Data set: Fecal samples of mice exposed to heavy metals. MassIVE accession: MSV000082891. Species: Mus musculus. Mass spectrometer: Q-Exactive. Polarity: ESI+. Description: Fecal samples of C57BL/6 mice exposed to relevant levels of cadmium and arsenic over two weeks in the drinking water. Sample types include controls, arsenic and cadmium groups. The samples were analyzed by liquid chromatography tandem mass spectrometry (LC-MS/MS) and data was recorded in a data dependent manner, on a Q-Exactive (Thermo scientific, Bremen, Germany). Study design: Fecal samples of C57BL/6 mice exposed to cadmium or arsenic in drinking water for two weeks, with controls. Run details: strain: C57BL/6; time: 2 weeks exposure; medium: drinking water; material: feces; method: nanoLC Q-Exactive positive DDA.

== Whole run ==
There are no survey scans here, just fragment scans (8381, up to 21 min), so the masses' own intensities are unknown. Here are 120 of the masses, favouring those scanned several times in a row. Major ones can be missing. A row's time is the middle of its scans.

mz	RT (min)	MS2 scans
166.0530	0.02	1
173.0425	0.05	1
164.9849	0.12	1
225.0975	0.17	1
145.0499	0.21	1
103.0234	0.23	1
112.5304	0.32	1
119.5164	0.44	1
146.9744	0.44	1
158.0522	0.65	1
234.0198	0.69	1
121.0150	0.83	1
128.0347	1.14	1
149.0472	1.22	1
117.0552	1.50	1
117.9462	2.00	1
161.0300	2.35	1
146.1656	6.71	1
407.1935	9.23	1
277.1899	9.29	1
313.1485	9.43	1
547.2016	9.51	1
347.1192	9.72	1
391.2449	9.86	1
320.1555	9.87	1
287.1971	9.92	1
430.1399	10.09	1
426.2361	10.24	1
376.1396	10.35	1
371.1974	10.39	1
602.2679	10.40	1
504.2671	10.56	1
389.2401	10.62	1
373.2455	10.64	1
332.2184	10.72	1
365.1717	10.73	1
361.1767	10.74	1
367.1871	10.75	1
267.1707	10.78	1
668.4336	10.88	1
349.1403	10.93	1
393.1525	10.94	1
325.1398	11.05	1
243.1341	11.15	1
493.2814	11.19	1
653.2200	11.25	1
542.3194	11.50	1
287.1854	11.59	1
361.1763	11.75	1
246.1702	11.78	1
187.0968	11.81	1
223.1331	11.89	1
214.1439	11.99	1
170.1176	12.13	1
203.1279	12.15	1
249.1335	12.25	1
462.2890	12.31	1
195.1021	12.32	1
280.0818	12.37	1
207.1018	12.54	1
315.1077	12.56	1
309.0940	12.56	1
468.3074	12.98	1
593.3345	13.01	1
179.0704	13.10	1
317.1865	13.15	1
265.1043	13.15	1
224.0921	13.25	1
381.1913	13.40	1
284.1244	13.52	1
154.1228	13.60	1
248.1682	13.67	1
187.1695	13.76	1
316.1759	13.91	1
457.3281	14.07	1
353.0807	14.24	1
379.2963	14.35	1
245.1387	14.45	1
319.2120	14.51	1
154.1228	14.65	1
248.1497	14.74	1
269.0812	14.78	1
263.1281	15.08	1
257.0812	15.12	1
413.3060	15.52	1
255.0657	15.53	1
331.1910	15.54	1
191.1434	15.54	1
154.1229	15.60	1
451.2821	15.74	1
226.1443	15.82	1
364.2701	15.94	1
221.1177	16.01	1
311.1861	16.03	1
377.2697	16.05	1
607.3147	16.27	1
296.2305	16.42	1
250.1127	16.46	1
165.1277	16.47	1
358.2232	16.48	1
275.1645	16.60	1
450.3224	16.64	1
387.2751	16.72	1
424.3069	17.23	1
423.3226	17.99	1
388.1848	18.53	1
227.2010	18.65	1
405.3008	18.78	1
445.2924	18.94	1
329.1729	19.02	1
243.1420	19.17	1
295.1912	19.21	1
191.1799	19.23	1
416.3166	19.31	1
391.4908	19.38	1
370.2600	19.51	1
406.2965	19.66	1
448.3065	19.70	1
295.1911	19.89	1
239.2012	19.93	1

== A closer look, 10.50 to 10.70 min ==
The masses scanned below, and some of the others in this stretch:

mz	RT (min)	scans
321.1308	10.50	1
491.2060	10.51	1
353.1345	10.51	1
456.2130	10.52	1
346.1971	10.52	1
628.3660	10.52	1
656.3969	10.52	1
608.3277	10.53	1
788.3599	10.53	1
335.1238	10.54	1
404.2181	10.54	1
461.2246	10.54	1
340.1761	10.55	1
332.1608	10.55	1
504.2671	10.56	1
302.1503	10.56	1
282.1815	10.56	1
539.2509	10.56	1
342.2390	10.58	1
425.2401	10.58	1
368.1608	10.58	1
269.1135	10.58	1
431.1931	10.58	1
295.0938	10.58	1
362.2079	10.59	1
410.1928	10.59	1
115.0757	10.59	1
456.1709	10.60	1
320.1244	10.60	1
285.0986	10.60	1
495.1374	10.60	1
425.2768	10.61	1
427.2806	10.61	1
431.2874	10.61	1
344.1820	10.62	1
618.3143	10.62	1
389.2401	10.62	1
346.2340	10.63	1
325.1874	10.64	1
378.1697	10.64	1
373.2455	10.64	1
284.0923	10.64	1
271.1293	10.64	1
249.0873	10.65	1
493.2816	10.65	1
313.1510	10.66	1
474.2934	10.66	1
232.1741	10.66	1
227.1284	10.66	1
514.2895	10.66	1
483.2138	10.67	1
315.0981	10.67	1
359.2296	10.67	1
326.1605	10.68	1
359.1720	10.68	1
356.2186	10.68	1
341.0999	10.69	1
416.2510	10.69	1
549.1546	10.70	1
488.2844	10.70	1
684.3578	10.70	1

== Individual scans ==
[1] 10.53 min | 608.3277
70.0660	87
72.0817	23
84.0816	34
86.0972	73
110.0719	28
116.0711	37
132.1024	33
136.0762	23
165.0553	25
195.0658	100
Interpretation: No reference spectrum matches. No confident formula. Low-mass fragments fit 136.0762 C8H10NO+, 132.1024 C6H14NO2+, 116.0711 C5H10NO2+, 110.0719 C5H8N3+, 86.0972 C5H12N+, 84.0816 C5H10N+, 72.0817 C4H10N+, 70.0660 C4H8N+. Possible markers: 136.0762 (tyrosine immonium), 110.0719 (histidine immonium), 86.0972 (leucine or isoleucine immonium).

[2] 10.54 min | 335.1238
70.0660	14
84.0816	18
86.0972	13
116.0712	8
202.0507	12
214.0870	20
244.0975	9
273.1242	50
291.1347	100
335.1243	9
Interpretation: Ion formula probably C16H19N2O6+. A better scan would help confirm this. (p = 0.62).
Chance of each structure for C16H18N2O6 [M+H]+:
O=C(CCC(O)C(=O)O)NC(Cc1c[nH]c2ccccc12)C(=O)O 0.10
none of these 0.90
Fragment ions:
335.1243 C16H19N2O6+ precursor
291.1347 C15H19N2O4+ (CO2 lost)
273.1242 C15H17N2O3+ (CH2O3 lost)
244.0975 C14H14NO3+ (C2H5NO3 lost)
214.0870 C13H12NO2+
202.0507 C11H8NO3+
116.0712 C5H10NO2+
86.0972 C5H12N+
84.0816 C5H10N+
70.0660 C4H8N+

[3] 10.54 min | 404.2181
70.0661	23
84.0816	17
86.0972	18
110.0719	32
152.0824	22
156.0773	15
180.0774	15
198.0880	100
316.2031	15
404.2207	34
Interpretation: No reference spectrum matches. Tentative formulas, best first: C21H30N3O5+, score 0.68. The first would be C21H29N3O5 as [M+H]+. If C21H30N3O5+: fragments: 316.2031 C18H26N3O2+, 198.0880 C8H12N3O3+, 180.0774 C8H10N3O2+, 156.0773 C6H10N3O2+, 152.0824 C7H10N3O+, 110.0719 C5H8N3+, 86.0972 C5H12N+, 84.0816 C5H10N+, 70.0661 C4H8N+.

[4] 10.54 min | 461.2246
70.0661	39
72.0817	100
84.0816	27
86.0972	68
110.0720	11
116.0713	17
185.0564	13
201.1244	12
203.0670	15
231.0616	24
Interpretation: The ion is C19H33N4O9+. (p = 0.99).
Fragment ions:
231.0616 C8H11N2O6+
203.0670 C7H11N2O5+
201.1244 C9H17N2O3+
185.0564 C7H9N2O4+
116.0713 C5H10NO2+
110.0720 C5H8N3+
86.0972 C5H12N+
84.0816 C5H10N+
72.0817 C4H10N+
70.0661 C4H8N+

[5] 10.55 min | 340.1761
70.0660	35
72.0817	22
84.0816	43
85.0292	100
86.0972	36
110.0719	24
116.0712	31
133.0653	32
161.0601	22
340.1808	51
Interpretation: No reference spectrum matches. Tentative formulas, best first: C17H26NO6+, score 0.80. If C17H26NO6+: fragment formulas: 161.0601 C10H9O2+, 133.0653 C9H9O+, 85.0292 C4H5O2+.

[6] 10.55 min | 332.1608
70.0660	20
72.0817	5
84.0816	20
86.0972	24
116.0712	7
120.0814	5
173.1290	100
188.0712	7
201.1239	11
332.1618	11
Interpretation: Ion formula probably C17H22N3O4+. (p = 0.63).
Fragment ions:
332.1618 C17H22N3O4+ precursor
201.1239 C9H17N2O3+
188.0712 C11H10NO2+
173.1290 C8H17N2O2+
120.0814 C8H10N+
116.0712 C5H10NO2+
86.0972 C5H12N+
84.0816 C5H10N+
72.0817 C4H10N+
70.0660 C4H8N+

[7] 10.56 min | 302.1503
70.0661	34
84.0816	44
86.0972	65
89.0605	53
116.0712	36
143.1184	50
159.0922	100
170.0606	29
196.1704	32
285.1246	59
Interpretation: Likely trp-pro, NC(Cc1c[nH]c2ccccc12)C(=O)N1CCCC1C(=O)O or a close isomer (C16H19N3O3, [M+H]+). (p = 0.75).
Fragment ions:
285.1246 C16H17N2O3+ (NH3 lost)
170.0606 C11H8NO+
159.0922 C10H11N2+
143.1184 C7H15N2O+
116.0712 C5H10NO2+
86.0972 C5H12N+
84.0816 C5H10N+
70.0661 C4H8N+

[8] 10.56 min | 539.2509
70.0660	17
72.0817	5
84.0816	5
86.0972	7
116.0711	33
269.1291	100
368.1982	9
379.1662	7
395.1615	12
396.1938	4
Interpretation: Likely formula C28H34N4O7 ([M+H]+, ion C28H35N4O7+). (p = 0.76).
Chance of each structure for C28H34N4O7 [M+H]+:
CC(C)C1NC(=O)C(N)Cc2ccc(O)c(c2)Oc2ccc(cc2)CC(C(=O)N2CCCC2C(=O)O)NC1=O (in silico) 0.13
none of these 0.87
Fragment ions:
396.1938 C22H26N3O4+
395.1615 C22H23N2O5+
379.1662 C22H23N2O4+
368.1982 C21H26N3O3+
269.1291 C16H17N2O2+
116.0711 C5H10NO2+
86.0972 C5H12N+
84.0816 C5H10N+
72.0817 C4H10N+
70.0660 C4H8N+

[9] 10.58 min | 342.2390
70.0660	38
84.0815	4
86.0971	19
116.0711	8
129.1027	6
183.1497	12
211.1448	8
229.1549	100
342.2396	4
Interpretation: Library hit: diprotin A; C17H31N3O4; [M+H]+; CCC(C)C(N)C(=O)N1CCCC1C(=O)NC(C(=O)O)C(C)CC. Isomers are not excluded.
Fragment ions:
342.2396 C17H32N3O4+ precursor
229.1549 C11H21N2O3+
211.1448 C11H19N2O2+
183.1497 C10H19N2O+
129.1027 C6H13N2O+
116.0711 C5H10NO2+
86.0971 C5H12N+
84.0815 C5H10N+
70.0660 C4H8N+

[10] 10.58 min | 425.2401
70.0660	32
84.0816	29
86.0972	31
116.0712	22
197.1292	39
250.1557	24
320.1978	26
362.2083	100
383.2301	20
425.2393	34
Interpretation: Ion formula probably C20H33N4O6+. (p = 0.79).
Fragment ions:
425.2393 C20H33N4O6+ precursor
383.2301 C18H31N4O5+ (C2H2O lost)
362.2083 C19H28N3O4+ (CH5NO2 lost)
320.1978 C17H26N3O3+
250.1557 C13H20N3O2+
197.1292 C10H17N2O2+
116.0712 C5H10NO2+
86.0972 C5H12N+
84.0816 C5H10N+
70.0660 C4H8N+

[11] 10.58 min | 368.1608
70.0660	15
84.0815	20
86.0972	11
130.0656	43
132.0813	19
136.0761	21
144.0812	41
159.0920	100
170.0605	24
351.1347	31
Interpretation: [M+H]+ of C20H21N3O4; a weak lead is Tryptophyltyrosine, NC(Cc1c[nH]c2ccccc12)C(=O)NC(Cc1ccc(O)cc1)C(=O)O or something close to it. (p = 0.53). Class: Carboxylic acids and derivatives.
Chance of each structure for C20H21N3O4 [M+H]+:
Tryptophyltyrosine, NC(Cc1c[nH]c2ccccc12)C(=O)NC(Cc1ccc(O)cc1)C(=O)O 0.40
YW dipeptide, NC(Cc1ccc(O)cc1)C(=O)NC(Cc1c[nH]c2ccccc12)C(=O)O 0.04
none of these 0.56
Fragment ions:
351.1347 C20H19N2O4+ (NH3 lost)
170.0605 C11H8NO+
159.0920 C10H11N2+
144.0812 C10H10N+
136.0761 C8H10NO+
132.0813 C9H10N+
130.0656 C9H8N+
86.0972 C5H12N+
84.0815 C5H10N+
70.0660 C4H8N+

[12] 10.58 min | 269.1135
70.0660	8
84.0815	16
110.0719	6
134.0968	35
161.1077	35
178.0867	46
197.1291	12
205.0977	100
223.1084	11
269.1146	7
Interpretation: Likely formula C12H16N2O5 ([M+H]+, ion C12H17N2O5+). (p = 0.96).
Chance of each structure for C12H16N2O5 [M+H]+:
NC(CCCCn1c(C=O)ccc1C(=O)O)C(=O)O (in silico) 0.18
none of these 0.82
Fragment ions:
269.1146 C12H17N2O5+ precursor
223.1084 C11H15N2O3+ (CH2O2 lost)
205.0977 C11H13N2O2+ (CH2O2 + H2O lost)
197.1291 C10H17N2O2+ (C2O3 lost)
178.0867 C10H12NO2+ (C2H5NO3 lost)
161.1077 C10H13N2+
134.0968 C9H12N+
84.0815 C5H10N+
70.0660 C4H8N+

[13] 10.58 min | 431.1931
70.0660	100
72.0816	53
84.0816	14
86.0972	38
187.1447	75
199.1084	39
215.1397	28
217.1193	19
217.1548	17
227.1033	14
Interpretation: Likely formula C21H26N4O6 ([M+H]+, ion C21H27N4O6+). (p = 0.77).
Fragment ions:
227.1033 C10H15N2O4+
217.1193 C9H17N2O4+
215.1397 C10H19N2O3+
199.1084 C9H15N2O3+
187.1447 C9H19N2O2+
86.0972 C5H12N+
84.0816 C5H10N+
72.0816 C4H10N+
70.0660 C4H8N+

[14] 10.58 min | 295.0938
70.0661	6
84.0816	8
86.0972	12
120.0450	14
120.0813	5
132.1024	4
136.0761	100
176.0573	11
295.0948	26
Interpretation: Likely formula C13H14N2O6 ([M+H]+, ion C13H15N2O6+). A better scan would help confirm this. (p = 0.82).
Fragment ions:
295.0948 C13H15N2O6+ precursor
136.0761 C8H10NO+
120.0813 C8H10N+
120.0450 C7H6NO+
84.0816 C5H10N+
70.0661 C4H8N+

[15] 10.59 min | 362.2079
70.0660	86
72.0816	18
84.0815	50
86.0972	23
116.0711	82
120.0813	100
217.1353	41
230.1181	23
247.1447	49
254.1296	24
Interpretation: The ion is C19H28N3O4+. (p = 1.00). Class: Carboxylic acids and derivatives.
Fragment ions:
247.1447 C14H19N2O2+
230.1181 C14H16NO2+
217.1353 C13H17N2O+
120.0813 C8H10N+
116.0711 C5H10NO2+
86.0972 C5H12N+
84.0815 C5H10N+
72.0816 C4H10N+
70.0660 C4H8N+

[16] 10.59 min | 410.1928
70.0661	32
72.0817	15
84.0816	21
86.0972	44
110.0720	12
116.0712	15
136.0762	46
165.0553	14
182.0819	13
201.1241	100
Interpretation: [M+H]+ of C19H27N3O7; a weak lead is Asp-Ile-Tyr, CCC(C)C(NC(=O)C(N)CC(=O)O)C(=O)NC(Cc1ccc(O)cc1)C(=O)O or something close to it. (p = 0.52).
Chance of each structure for C19H27N3O7 [M+H]+:
Asp-Ile-Tyr, CCC(C)C(NC(=O)C(N)CC(=O)O)C(=O)NC(Cc1ccc(O)cc1)C(=O)O 0.32
Asp-Leu-Tyr, CC(C)CC(NC(=O)C(N)CC(=O)O)C(=O)NC(Cc1ccc(O)cc1)C(=O)O 0.08
none of these 0.60
Fragment ions:
201.1241 C9H17N2O3+
182.0819 C9H12NO3+
165.0553 C9H9O3+
136.0762 C8H10NO+
116.0712 C5H10NO2+
110.0720 C5H8N3+
86.0972 C5H12N+
84.0816 C5H10N+
72.0817 C4H10N+
70.0661 C4H8N+

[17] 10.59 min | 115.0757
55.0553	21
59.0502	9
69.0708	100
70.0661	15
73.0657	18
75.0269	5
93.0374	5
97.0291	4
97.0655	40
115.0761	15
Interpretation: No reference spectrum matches. No confident formula. Neutral losses: H2O to 97.0655, C2H2O to 73.0657, CH2O2 to 69.0708, C2H4O2 to 55.0553. Low-mass fragments fit 97.0655 C6H9O+, 73.0657 C4H9O+, 70.0661 C4H8N+, 69.0708 C5H9+.

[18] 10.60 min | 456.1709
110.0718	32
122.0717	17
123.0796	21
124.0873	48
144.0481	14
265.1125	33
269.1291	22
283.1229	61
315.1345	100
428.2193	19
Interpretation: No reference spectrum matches. Tentative formulas, best first: C22H26N5O4S+, score 0.45. Low-mass fragments fit 124.0873 C6H10N3+, 122.0717 C6H8N3+, 110.0718 C5H8N3+. Possible markers: 110.0718 (histidine immonium).

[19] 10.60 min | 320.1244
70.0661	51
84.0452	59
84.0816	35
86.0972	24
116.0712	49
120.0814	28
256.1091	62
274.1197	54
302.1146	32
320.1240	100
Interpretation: Likely formula C15H17N3O5 ([M+H]+, ion C15H18N3O5+). (p = 0.81).
Fragment ions:
320.1240 C15H18N3O5+ precursor
302.1146 C15H16N3O4+ (H2O lost)
274.1197 C14H16N3O3+ (CH2O2 lost)
256.1091 C14H14N3O2+ (CH2O2 + H2O lost)
120.0814 C8H10N+
116.0712 C5H10NO2+
86.0972 C5H12N+
84.0816 C5H10N+
84.0452 C4H6NO+
70.0661 C4H8N+

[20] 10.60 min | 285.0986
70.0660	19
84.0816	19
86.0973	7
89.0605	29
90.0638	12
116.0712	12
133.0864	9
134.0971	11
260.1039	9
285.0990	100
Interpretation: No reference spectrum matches. Tentative formulas, best first: C14H13N4O3+, score 0.40. Low-mass fragments fit 134.0971 C9H12N+, 133.0864 C6H13O3+, 116.0712 C5H10NO2+, 89.0605 C4H9O2+, 84.0816 C5H10N+, 70.0660 C4H8N+. Possible markers: 133.0864 (polyethylene glycol unit), 89.0605 (polyethylene glycol unit), 84.0816 (lysine or pipecolate immonium).

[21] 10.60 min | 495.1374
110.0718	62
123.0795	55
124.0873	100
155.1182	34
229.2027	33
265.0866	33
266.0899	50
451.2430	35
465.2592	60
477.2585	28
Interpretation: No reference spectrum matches. No confident formula. Low-mass fragments fit 124.0873 C6H10N3+, 110.0718 C5H8N3+. Possible markers: 110.0718 (histidine immonium).

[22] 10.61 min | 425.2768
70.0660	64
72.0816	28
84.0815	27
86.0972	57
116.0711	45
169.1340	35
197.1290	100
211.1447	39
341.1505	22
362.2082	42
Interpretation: Likely formula C21H36N4O5 ([M+H]+, ion C21H37N4O5+). (p = 0.99).
Fragment ions:
362.2082 C19H28N3O4+
211.1447 C11H19N2O2+
197.1290 C10H17N2O2+
169.1340 C9H17N2O+
116.0711 C5H10NO2+
86.0972 C5H12N+
84.0815 C5H10N+
72.0816 C4H10N+
70.0660 C4H8N+

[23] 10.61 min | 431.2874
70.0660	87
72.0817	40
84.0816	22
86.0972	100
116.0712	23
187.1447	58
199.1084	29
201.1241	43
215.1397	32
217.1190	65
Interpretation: Ion formula probably C20H39N4O6+. (p = 0.56).
Fragment ions:
217.1190 C9H17N2O4+
215.1397 C10H19N2O3+
201.1241 C9H17N2O3+
199.1084 C9H15N2O3+
187.1447 C9H19N2O2+
116.0712 C5H10NO2+
86.0972 C5H12N+
84.0816 C5H10N+
72.0817 C4H10N+
70.0660 C4H8N+

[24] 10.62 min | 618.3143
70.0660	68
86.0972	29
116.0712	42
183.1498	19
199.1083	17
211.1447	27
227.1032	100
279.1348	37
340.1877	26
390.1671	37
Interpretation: [M+H]+ of C30H43N5O9; a weak lead is CC(C)CC(NC(=O)C(CCC(=O)O)NC(=O)C1CCCN1)C(=O)N1CCCC1C(=O)NC(Cc1ccc(O)cc1)C(=O)O or something close to it. (p = 0.51).
Fragment ions:
390.1671 C19H24N3O6+
340.1877 C16H26N3O5+
279.1348 C14H19N2O4+
227.1032 C10H15N2O4+
211.1447 C11H19N2O2+
199.1083 C9H15N2O3+
183.1498 C10H19N2O+
116.0712 C5H10NO2+
86.0972 C5H12N+
70.0660 C4H8N+

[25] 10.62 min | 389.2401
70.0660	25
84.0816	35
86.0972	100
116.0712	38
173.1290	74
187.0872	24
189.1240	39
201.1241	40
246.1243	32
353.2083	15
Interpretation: Likely formula C17H32N4O6 ([M+H]+, ion C17H33N4O6+). (p = 0.97).
Fragment ions:
201.1241 C9H17N2O3+
189.1240 C8H17N2O3+
187.0872 C11H11N2O+
173.1290 C8H17N2O2+
116.0712 C5H10NO2+
86.0972 C5H12N+
84.0816 C5H10N+
70.0660 C4H8N+

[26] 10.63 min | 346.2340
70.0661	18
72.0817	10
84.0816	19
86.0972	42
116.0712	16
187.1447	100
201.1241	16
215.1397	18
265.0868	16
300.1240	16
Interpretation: [M+H]+ of C16H31N3O5; a weak lead is Thr-Leu-Ile, CCC(C)C(NC(=O)C(CC(C)C)NC(=O)C(N)C(C)O)C(=O)O or something close to it. (p = 0.50).
Fragment ions:
215.1397 C10H19N2O3+
201.1241 C9H17N2O3+
187.1447 C9H19N2O2+
116.0712 C5H10NO2+
86.0972 C5H12N+
84.0816 C5H10N+
72.0817 C4H10N+
70.0661 C4H8N+

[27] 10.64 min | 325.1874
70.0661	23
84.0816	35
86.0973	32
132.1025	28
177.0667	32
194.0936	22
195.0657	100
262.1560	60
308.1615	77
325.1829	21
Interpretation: C15H25N4O4+ fits the precursor's mass; [M+H]+ of C15H24N4O4. Structure not assigned.
Fragment ions:
308.1615 C15H22N3O4+ (NH3 lost)
262.1560 C14H20N3O2+ (CH5NO2 lost)
195.0657 C10H11O4+
194.0936 C9H12N3O2+
177.0667 C9H9N2O2+
132.1025 C6H14NO2+
86.0973 C5H12N+
84.0816 C5H10N+
70.0661 C4H8N+

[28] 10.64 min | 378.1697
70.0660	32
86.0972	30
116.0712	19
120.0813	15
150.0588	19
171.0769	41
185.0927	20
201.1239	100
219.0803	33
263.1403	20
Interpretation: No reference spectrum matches. Tentative formulas, best first: C15H28N3O6S+, score 0.41. Low-mass fragments fit 171.0769 C7H11N2O3+, 120.0813 C8H10N+, 116.0712 C5H10NO2+, 86.0972 C5H12N+, 70.0660 C4H8N+. Possible markers: 86.0972 (leucine or isoleucine immonium), 70.0660 (proline immonium).

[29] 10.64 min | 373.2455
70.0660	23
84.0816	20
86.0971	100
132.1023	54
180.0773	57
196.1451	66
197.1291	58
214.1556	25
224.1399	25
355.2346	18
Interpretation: Likely formula C17H32N4O5 ([M+H]+, ion C17H33N4O5+). (p = 0.95).
Chance of each structure for C17H32N4O5 [M+H]+:
Gln-Ile-Leu, CCC(C)C(NC(=O)C(N)CCC(N)=O)C(=O)NC(CC(C)C)C(=O)O 0.08
Gln-Leu-Ile, CCC(C)C(NC(=O)C(CC(C)C)NC(=O)C(N)CCC(N)=O)C(=O)O 0.05
Gln-Leu-Leu, CC(C)CC(NC(=O)C(CC(C)C)NC(=O)C(N)CCC(N)=O)C(=O)O 0.05
none of these 0.82
Fragment ions:
355.2346 C17H31N4O4+ (H2O lost)
224.1399 C11H18N3O2+
214.1556 C10H20N3O2+
197.1291 C10H17N2O2+
196.1451 C10H18N3O+
180.0773 C8H10N3O2+
132.1023 C6H14NO2+
86.0971 C5H12N+
84.0816 C5H10N+
70.0660 C4H8N+

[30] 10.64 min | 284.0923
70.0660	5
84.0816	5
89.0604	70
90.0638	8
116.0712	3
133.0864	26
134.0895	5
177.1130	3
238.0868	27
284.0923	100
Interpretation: C16H14NO4+ fits the precursor's mass; [M+H]+ of C16H13NO4. Structure not assigned.
Fragment ions:
284.0923 C16H14NO4+ precursor
238.0868 C15H12NO2+ (CH2O2 lost)
70.0660 C4H8N+

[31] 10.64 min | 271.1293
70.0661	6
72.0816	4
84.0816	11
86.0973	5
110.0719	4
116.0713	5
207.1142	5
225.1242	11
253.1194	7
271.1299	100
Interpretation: Ion formula probably C12H19N2O5+. This ion alone may not settle the call. (p = 0.61).
Fragment ions:
271.1299 C12H19N2O5+ precursor
253.1194 C12H17N2O4+ (H2O lost)
225.1242 C11H17N2O3+ (CH2O2 lost)
207.1142 C11H15N2O2+ (CH2O2 + H2O lost)
116.0713 C5H10NO2+
86.0973 C5H12N+
84.0816 C5H10N+
72.0816 C4H10N+
70.0661 C4H8N+

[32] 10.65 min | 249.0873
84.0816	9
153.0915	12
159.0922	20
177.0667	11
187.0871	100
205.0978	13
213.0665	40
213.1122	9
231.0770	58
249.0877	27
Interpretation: Likely formula C12H12N2O4 ([M+H]+, ion C12H13N2O4+). (p = 0.89).
Fragment ions:
249.0877 C12H13N2O4+ precursor
231.0770 C12H11N2O3+ (H2O lost)
213.0665 C12H9N2O2+ (2 H2O lost)
205.0978 C11H13N2O2+ (CO2 lost)
187.0871 C11H11N2O+ (CH2O3 lost)
177.0667 C9H9N2O2+ (C3H4O2 lost)
159.0922 C10H11N2+ (C2H2O4 lost)
153.0915 C9H13O2+ (C3N2O2 lost)

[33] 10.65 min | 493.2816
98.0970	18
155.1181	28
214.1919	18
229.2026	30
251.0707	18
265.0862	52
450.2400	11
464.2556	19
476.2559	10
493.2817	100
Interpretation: [M+H]+ of C28H36N4O4; a weak lead is O=C1C2c3cc(ccc3OC2c2ccc(O)cc2)C2CC(O)=NCCCN1CCCCNCCCN2 or something close to it. (p = 0.52).
Chance of each structure for C28H36N4O4 [M+H]+:
O=C1C2c3cc(ccc3OC2c2ccc(O)cc2)C2CC(O)=NCCCN1CCCCNCCCN2 0.35
O=C1CC2NCCCNCCCCN(CCCN1)C(=O)C=Cc1ccc(O)c(c1)Oc1ccc2cc1 0.12
O=C1CC2NCCCNCCCCN(CCCN1)C(=O)C1c3c(cccc32)OC1c1ccc(O)cc1 0.11
O=C1CC2NCCCCNCCCN(CCCN1)C(=O)C1c3cc2ccc3OC1c1ccc(O)cc1 0.06
none of these 0.36
Fragment ions:
493.2817 C28H37N4O4+ precursor
476.2559 C28H34N3O4+ (NH3 lost)
464.2556 C27H34N3O4+ (CH3N lost)
450.2400 C26H32N3O4+ (C2H5N lost)
265.0862 C15H11N3O2+•
251.0707 C16H11O3+
229.2026 C11H25N4O+
214.1919 C11H24N3O+
155.1181 C8H15N2O+
98.0970 C6H12N+

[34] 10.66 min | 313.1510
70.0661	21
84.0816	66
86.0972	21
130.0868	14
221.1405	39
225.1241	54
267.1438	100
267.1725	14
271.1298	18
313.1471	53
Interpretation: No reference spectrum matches. No confident formula. Low-mass fragments fit 130.0868 C6H12NO2+, 86.0972 C5H12N+, 84.0816 C5H10N+, 70.0661 C4H8N+. Possible markers: 86.0972 (leucine or isoleucine immonium), 84.0816 (lysine or pipecolate immonium), 70.0661 (proline immonium).

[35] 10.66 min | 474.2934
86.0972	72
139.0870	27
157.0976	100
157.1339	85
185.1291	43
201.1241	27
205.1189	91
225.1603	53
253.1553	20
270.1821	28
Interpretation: Likely formula C21H39N5O7 ([M+H]+, ion C21H40N5O7+). (p = 0.83).
Fragment ions:
270.1821 C13H24N3O3+
253.1553 C13H21N2O3+
225.1603 C12H21N2O2+
205.1189 C8H17N2O4+
201.1241 C9H17N2O3+
185.1291 C9H17N2O2+
157.1339 C8H17N2O+
157.0976 C7H13N2O2+
139.0870 C7H11N2O+
86.0972 C5H12N+

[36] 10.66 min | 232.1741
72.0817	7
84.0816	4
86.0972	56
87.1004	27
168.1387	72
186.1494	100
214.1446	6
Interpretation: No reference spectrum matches. No confident formula. Low-mass fragments fit 86.0972 C5H12N+, 72.0817 C4H10N+. Possible markers: 86.0972 (leucine or isoleucine immonium).

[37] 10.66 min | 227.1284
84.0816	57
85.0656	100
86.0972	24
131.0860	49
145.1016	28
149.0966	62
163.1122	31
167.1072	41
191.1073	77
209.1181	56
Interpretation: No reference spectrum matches. No confident formula. Neutral losses: H2O to 209.1181, 2 H2O to 191.1073, C2H4O2 to 167.1072, CH2O2 + H2O to 163.1122. Low-mass fragments fit 86.0972 C5H12N+, 85.0656 C5H9O+, 84.0816 C5H10N+. Possible markers: 86.0972 (leucine or isoleucine immonium), 84.0816 (lysine or pipecolate immonium).

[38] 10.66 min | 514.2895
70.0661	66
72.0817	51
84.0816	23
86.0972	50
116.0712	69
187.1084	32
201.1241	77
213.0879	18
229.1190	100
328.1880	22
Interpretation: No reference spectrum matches. No confident formula. Low-mass fragments fit 116.0712 C5H10NO2+, 86.0972 C5H12N+, 84.0816 C5H10N+, 72.0817 C4H10N+, 70.0661 C4H8N+. Possible markers: 86.0972 (leucine or isoleucine immonium), 84.0816 (lysine or pipecolate immonium), 70.0661 (proline immonium).

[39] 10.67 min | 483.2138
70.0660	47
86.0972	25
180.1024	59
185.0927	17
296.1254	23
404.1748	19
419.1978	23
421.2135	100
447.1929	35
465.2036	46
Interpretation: The ion is C26H31N2O7+. (p = 0.93).
Fragment ions:
465.2036 C26H29N2O6+ (H2O lost)
447.1929 C26H27N2O5+ (2 H2O lost)
421.2135 C25H29N2O4+ (CH2O3 lost)
419.1978 C25H27N2O4+ (CH2O2 + H2O lost)
404.1748 C24H24N2O4+•
185.0927 C8H13N2O3+
180.1024 C10H14NO2+
86.0972 C5H12N+
70.0660 C4H8N+

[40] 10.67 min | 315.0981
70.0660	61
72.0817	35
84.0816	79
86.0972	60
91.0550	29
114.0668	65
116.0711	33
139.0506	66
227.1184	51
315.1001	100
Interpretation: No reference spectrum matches. No confident formula. Low-mass fragments fit 139.0506 C6H7N2O2+, 116.0711 C5H10NO2+, 114.0668 C4H8N3O+, 91.0550 C7H7+, 86.0972 C5H12N+, 84.0816 C5H10N+, 72.0817 C4H10N+, 70.0660 C4H8N+. Possible markers: 91.0550 (benzyl or tropylium), 86.0972 (leucine or isoleucine immonium), 84.0816 (lysine or pipecolate immonium).

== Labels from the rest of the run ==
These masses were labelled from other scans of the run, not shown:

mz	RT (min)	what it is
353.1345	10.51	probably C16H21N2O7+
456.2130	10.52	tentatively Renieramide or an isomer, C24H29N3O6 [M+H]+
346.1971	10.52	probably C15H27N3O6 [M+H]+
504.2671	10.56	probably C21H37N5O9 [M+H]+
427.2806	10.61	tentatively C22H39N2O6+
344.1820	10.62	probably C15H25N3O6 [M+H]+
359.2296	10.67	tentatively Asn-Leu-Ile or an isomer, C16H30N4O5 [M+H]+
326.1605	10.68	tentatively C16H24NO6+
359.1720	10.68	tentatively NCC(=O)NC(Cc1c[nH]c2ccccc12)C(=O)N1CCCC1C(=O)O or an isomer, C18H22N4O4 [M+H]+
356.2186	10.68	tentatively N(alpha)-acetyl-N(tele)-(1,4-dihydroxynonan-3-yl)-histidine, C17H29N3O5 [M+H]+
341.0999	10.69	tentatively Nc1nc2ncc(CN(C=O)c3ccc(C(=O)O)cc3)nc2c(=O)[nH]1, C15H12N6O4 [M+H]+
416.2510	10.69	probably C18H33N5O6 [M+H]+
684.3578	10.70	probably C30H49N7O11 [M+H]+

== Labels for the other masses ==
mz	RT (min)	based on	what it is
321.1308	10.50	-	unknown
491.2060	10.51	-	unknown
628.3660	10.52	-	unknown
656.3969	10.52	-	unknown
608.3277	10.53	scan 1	unknown
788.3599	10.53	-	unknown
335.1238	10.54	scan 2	tentatively C16H19N2O6+
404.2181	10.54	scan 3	unknown
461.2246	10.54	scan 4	C19H33N4O9+
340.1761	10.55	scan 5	unknown
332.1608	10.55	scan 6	tentatively C17H22N3O4+
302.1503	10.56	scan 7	likely trp-pro or an isomer, C16H19N3O3 [M+H]+
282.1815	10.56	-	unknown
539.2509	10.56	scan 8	probably C28H34N4O7 [M+H]+
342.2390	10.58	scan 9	putatively diprotin A or an isomer, C17H31N3O4 [M+H]+
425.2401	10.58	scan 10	tentatively C20H33N4O6+
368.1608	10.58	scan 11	tentatively Tryptophyltyrosine or an isomer, C20H21N3O4 [M+H]+
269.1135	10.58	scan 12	probably C12H16N2O5 [M+H]+
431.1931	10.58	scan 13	probably C21H26N4O6 [M+H]+
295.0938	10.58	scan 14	probably C13H14N2O6 [M+H]+
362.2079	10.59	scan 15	C19H28N3O4+
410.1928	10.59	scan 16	tentatively Asp-Ile-Tyr or an isomer, C19H27N3O7 [M+H]+
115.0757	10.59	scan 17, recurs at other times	unknown (perhaps background, or a peak's tail)
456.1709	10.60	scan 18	unknown
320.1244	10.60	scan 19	probably C15H17N3O5 [M+H]+
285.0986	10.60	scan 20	unknown
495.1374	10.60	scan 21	unknown
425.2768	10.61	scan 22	probably C21H36N4O5 [M+H]+
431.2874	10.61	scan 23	tentatively C20H39N4O6+
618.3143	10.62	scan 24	tentatively CC(C)CC(NC(=O)C(CCC(=O)O)NC(=O)C1CCCN1)C(=O)N1CCCC1C(=O)NC(Cc1ccc(O)cc1)C(=O)O or an isomer, C30H43N5O9 [M+H]+
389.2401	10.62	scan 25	probably C17H32N4O6 [M+H]+
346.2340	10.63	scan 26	tentatively Thr-Leu-Ile or an isomer, C16H31N3O5 [M+H]+
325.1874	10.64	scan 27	probably C15H24N4O4 [M+H]+
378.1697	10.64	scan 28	unknown
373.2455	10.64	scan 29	probably C17H32N4O5 [M+H]+
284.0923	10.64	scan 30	probably C16H13NO4 [M+H]+
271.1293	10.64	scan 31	tentatively C12H19N2O5+
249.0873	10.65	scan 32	probably C12H12N2O4 [M+H]+
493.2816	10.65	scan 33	tentatively O=C1C2c3cc(ccc3OC2c2ccc(O)cc2)C2CC(O)=NCCCN1CCCCNCCCN2 or an isomer, C28H36N4O4 [M+H]+
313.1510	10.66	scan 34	unknown
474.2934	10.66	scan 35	probably C21H39N5O7 [M+H]+
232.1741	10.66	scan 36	unknown
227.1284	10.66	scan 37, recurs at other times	unknown (perhaps background, or a peak's tail)
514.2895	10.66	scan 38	unknown
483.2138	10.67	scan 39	C26H31N2O7+
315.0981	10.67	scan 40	unknown
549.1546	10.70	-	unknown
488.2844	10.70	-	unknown